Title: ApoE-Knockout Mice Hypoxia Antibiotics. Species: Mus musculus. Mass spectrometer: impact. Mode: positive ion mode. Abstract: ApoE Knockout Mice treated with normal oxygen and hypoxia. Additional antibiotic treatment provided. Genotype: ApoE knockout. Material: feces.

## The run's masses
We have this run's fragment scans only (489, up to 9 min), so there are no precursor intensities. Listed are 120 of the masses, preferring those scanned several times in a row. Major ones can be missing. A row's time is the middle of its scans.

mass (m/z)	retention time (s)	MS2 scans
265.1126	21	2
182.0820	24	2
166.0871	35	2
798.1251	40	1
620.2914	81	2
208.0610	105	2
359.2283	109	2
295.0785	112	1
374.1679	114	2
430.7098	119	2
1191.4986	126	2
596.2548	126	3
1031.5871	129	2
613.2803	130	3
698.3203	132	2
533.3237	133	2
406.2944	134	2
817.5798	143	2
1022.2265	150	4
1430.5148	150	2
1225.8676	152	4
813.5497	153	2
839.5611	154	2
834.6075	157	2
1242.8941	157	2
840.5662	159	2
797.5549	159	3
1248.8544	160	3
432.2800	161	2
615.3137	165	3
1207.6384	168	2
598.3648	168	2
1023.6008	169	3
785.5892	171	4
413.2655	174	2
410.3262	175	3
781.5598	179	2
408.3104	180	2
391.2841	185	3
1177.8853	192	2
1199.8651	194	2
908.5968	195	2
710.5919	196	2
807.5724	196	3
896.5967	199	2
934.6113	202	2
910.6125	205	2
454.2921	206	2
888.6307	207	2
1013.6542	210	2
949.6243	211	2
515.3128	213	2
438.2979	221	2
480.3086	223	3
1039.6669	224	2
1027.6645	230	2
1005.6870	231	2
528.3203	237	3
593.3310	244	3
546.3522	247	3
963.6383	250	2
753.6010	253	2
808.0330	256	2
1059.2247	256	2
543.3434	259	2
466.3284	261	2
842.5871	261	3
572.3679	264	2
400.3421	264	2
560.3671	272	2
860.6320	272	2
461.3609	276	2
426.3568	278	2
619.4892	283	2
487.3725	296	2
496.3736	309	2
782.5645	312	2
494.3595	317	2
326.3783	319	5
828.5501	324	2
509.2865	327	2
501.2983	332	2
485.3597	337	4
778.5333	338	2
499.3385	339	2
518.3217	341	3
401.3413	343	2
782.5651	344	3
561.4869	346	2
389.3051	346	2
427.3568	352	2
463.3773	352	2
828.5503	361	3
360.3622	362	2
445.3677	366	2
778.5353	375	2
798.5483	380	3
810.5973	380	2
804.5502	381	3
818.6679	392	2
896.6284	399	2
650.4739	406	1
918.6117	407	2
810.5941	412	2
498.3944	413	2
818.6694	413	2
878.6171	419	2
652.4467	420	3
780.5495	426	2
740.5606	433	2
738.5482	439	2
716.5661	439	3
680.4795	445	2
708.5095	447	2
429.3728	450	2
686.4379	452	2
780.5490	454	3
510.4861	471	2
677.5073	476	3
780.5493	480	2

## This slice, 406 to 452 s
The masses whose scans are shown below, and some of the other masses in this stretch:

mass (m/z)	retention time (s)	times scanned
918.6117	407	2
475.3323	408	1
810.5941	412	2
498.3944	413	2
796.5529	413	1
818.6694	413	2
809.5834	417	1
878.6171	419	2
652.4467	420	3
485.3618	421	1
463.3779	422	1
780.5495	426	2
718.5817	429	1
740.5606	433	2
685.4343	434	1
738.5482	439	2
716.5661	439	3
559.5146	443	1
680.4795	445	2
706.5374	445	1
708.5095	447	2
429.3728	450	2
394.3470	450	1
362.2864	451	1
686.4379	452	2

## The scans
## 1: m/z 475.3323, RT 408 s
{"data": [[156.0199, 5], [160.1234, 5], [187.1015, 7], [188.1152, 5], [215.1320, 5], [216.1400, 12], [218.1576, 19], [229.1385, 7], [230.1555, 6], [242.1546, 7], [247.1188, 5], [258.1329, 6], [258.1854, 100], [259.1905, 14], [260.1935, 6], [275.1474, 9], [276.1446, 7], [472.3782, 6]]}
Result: Best ion formula, uncertain: C31H43N2O2+. A better scan would help confirm this. (p = 0.72).
Assigned peaks:
- 216.1400 C14H18NO+
- 230.1555 C15H20NO+
- 242.1546 C16H20NO+
- 258.1854 C17H24NO+

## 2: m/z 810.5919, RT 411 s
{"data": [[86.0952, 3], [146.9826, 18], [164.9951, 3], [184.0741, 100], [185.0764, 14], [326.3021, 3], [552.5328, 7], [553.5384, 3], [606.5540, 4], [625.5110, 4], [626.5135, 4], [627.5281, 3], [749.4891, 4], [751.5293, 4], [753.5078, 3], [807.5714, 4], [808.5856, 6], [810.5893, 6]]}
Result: Probably PC 38:4, C46H84NO8P, as [M+H]+. A better scan would help confirm this. (p = 0.75).
Assigned peaks:
- 184.0741 C5H15NO4P+

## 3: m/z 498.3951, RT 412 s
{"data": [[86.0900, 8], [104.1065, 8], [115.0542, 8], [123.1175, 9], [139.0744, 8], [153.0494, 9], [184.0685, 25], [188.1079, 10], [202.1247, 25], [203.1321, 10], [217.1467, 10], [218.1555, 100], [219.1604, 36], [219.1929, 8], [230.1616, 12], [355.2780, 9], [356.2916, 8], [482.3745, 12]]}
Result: Small ions: 123.1175 C9H15+, 104.1065 C5H14NO+.

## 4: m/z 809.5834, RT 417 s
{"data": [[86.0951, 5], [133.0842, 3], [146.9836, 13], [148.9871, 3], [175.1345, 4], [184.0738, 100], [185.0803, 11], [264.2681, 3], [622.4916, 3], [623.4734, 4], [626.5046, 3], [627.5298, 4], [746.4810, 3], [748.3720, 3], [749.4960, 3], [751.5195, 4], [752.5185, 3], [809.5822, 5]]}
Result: Best ion formula, uncertain: C45H82N2O8P+. A better scan would help confirm this. (p = 0.76).
Assigned peaks:
- 146.9836 C4H4O4P+
- 175.1345 C9H19O3+
- 184.0738 C5H15NO4P+
- 185.0803 C9H13O4+
- 809.5822 C45H82N2O8P+ (precursor)

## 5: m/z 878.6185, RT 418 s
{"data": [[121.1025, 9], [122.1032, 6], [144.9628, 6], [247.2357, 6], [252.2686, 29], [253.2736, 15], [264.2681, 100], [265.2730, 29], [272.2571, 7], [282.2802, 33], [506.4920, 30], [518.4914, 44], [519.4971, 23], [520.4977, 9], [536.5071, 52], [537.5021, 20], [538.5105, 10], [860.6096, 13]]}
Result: A weak lead: Hex2Cer 34:1;O3, C46H87NO14, [M+H]+. (p = 0.75).
Assigned peaks:
- 121.1025 C9H13+
- 252.2686 C17H34N+
- 264.2681 C18H34N+
- 272.2571 C16H34NO2+
- 282.2802 C18H36NO+
- 506.4920 C33H64NO2+
- 518.4914 C34H64NO2+
- 536.5071 C34H66NO3+
- 860.6096 C46H86NO13+

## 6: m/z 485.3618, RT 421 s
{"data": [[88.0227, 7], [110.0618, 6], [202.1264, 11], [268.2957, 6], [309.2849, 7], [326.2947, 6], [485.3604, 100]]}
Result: Best ion formula, uncertain: C29H50NaO4+. This ion alone may not settle the call.

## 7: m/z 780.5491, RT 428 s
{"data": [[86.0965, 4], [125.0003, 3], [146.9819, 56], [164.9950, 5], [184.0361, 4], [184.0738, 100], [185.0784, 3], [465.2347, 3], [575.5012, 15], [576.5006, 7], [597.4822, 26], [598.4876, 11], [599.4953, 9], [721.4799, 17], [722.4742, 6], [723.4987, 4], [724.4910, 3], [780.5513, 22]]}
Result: Best ion formula, uncertain: C42H80NNaO8P+. (p = 0.62).
Assigned peaks:
- 86.0965 C5H12N+
- 146.9819 C2H5NaO4P+
- 721.4799 C39H71NaO8P+
- 722.4742 C38H70NNaO8P+
- 723.4987 C39H73NaO8P+
- 780.5513 C42H80NNaO8P+ (precursor)

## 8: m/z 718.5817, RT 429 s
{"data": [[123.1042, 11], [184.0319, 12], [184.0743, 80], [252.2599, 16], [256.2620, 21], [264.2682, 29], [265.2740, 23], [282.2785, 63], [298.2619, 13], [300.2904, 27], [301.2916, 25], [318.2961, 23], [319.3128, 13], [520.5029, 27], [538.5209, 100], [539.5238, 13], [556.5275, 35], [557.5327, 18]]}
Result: Precursor loses C6H10O5 to 556.5275, C6H12O6 to 538.5209. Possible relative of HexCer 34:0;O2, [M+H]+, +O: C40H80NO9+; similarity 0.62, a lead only.

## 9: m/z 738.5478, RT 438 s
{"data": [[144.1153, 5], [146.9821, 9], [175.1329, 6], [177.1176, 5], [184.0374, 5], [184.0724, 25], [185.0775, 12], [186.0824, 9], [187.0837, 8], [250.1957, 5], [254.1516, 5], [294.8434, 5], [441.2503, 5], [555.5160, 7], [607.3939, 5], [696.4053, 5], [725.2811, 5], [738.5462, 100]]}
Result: A weak lead: PC O-34:5, C42H76NO7P, [M+H]+. A better scan would help confirm this. (p = 0.65).
Assigned peaks:
- 175.1329 C9H19O3+
- 184.0374 C4H11NO5P+
- 184.0724 C5H15NO4P+
- 254.1516 C10H25NO4P+
- 555.5160 C38H67O2+
- 738.5462 C42H77NO7P+ (precursor)

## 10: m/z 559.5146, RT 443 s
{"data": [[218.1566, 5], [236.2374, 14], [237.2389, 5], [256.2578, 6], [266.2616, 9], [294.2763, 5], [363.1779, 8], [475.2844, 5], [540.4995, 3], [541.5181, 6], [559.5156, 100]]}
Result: Best ion formula, uncertain: C34H68N2NaO2+. This ion alone may not settle the call.

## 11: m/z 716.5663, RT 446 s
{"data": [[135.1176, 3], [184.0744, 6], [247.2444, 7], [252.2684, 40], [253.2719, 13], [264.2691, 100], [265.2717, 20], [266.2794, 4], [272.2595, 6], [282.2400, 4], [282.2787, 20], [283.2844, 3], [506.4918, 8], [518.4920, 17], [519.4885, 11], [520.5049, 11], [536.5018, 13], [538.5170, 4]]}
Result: Level 3: C40H77NO9 | [M+H]+ | HexCer 34:1;O3 or isomer. Sum composition; the individual chains are not resolved.
Assigned peaks:
- 247.2444 C18H31+
- 252.2684 C17H34N+
- 264.2691 C18H34N+
- 272.2595 C16H34NO2+
- 282.2787 C18H36NO+
- 506.4918 C33H64NO2+
- 518.4920 C34H64NO2+
- 536.5018 C34H66NO3+

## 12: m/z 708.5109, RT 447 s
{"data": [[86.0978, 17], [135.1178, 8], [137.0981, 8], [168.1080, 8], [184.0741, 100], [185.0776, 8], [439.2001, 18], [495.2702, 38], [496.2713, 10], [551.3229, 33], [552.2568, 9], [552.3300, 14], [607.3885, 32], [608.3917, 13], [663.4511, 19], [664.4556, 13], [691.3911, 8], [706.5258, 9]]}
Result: Precursor loses C2H7N to 663.4511. Small ions: 135.1178 C10H15+, 86.0978 C5H12N+. Ranked ion formulas (unconfirmed): C37H75NO9P+, score 0.09.

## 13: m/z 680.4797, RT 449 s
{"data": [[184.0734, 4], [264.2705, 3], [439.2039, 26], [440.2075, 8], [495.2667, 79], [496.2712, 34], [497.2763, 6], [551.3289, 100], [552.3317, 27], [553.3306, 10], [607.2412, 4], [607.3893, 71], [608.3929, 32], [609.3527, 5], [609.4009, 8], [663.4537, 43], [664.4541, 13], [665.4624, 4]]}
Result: Best ion formula, uncertain: C42H67NO4P+. (p = 0.75). Likely class: Organic phosphoric acids and derivatives.
Assigned peaks:
- 184.0734 C5H15NO4P+
- 439.2039 C26H32O4P+
- 495.2667 C30H40O4P+
- 551.3289 C34H48O4P+
- 607.3893 C38H56O4P+
- 663.4537 C42H64O4P+

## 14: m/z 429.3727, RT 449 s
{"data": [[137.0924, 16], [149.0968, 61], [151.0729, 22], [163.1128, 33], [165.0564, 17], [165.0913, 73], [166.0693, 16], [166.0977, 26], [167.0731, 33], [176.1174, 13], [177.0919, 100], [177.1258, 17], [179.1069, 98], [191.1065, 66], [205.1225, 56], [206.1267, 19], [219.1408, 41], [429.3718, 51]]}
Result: Best ion formula, uncertain: C29H49O2+. (p = 0.80).
Assigned peaks:
- 149.0968 C10H13O+
- 163.1128 C11H15O+
- 165.0913 C10H13O2+
- 177.0919 C11H13O2+
- 179.1069 C11H15O2+
- 191.1065 C12H15O2+
- 205.1225 C13H17O2+
- 429.3718 C29H49O2+ (precursor)

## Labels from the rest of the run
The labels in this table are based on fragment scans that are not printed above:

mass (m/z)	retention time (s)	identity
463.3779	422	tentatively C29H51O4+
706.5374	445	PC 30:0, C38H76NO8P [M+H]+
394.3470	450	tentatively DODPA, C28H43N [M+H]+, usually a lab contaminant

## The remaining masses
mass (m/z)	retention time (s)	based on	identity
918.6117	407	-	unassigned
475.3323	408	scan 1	tentatively C31H43N2O2+
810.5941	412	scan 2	likely PC 38:4, C46H84NO8P [M+H]+
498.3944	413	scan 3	unassigned
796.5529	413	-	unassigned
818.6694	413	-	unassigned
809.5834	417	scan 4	tentatively C45H82N2O8P+
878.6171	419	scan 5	tentatively Hex2Cer 34:1;O3, C46H87NO14 [M+H]+
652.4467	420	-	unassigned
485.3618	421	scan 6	tentatively C29H50NaO4+
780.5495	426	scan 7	tentatively C42H80NNaO8P+
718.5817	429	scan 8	unassigned
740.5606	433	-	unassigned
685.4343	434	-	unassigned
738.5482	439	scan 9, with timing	tentatively PC O-34:5, C42H76NO7P [M+H]+, though it may just be [M+Na]+ of the molecule that gives 716.5661 (tentatively HexCer 34:1;O3 or an isomer)
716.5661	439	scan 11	tentatively HexCer 34:1;O3 or an isomer, C40H77NO9 [M+H]+
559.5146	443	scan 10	tentatively C34H68N2NaO2+
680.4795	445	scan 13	tentatively C42H67NO4P+
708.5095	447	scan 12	unassigned
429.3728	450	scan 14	tentatively C29H49O2+
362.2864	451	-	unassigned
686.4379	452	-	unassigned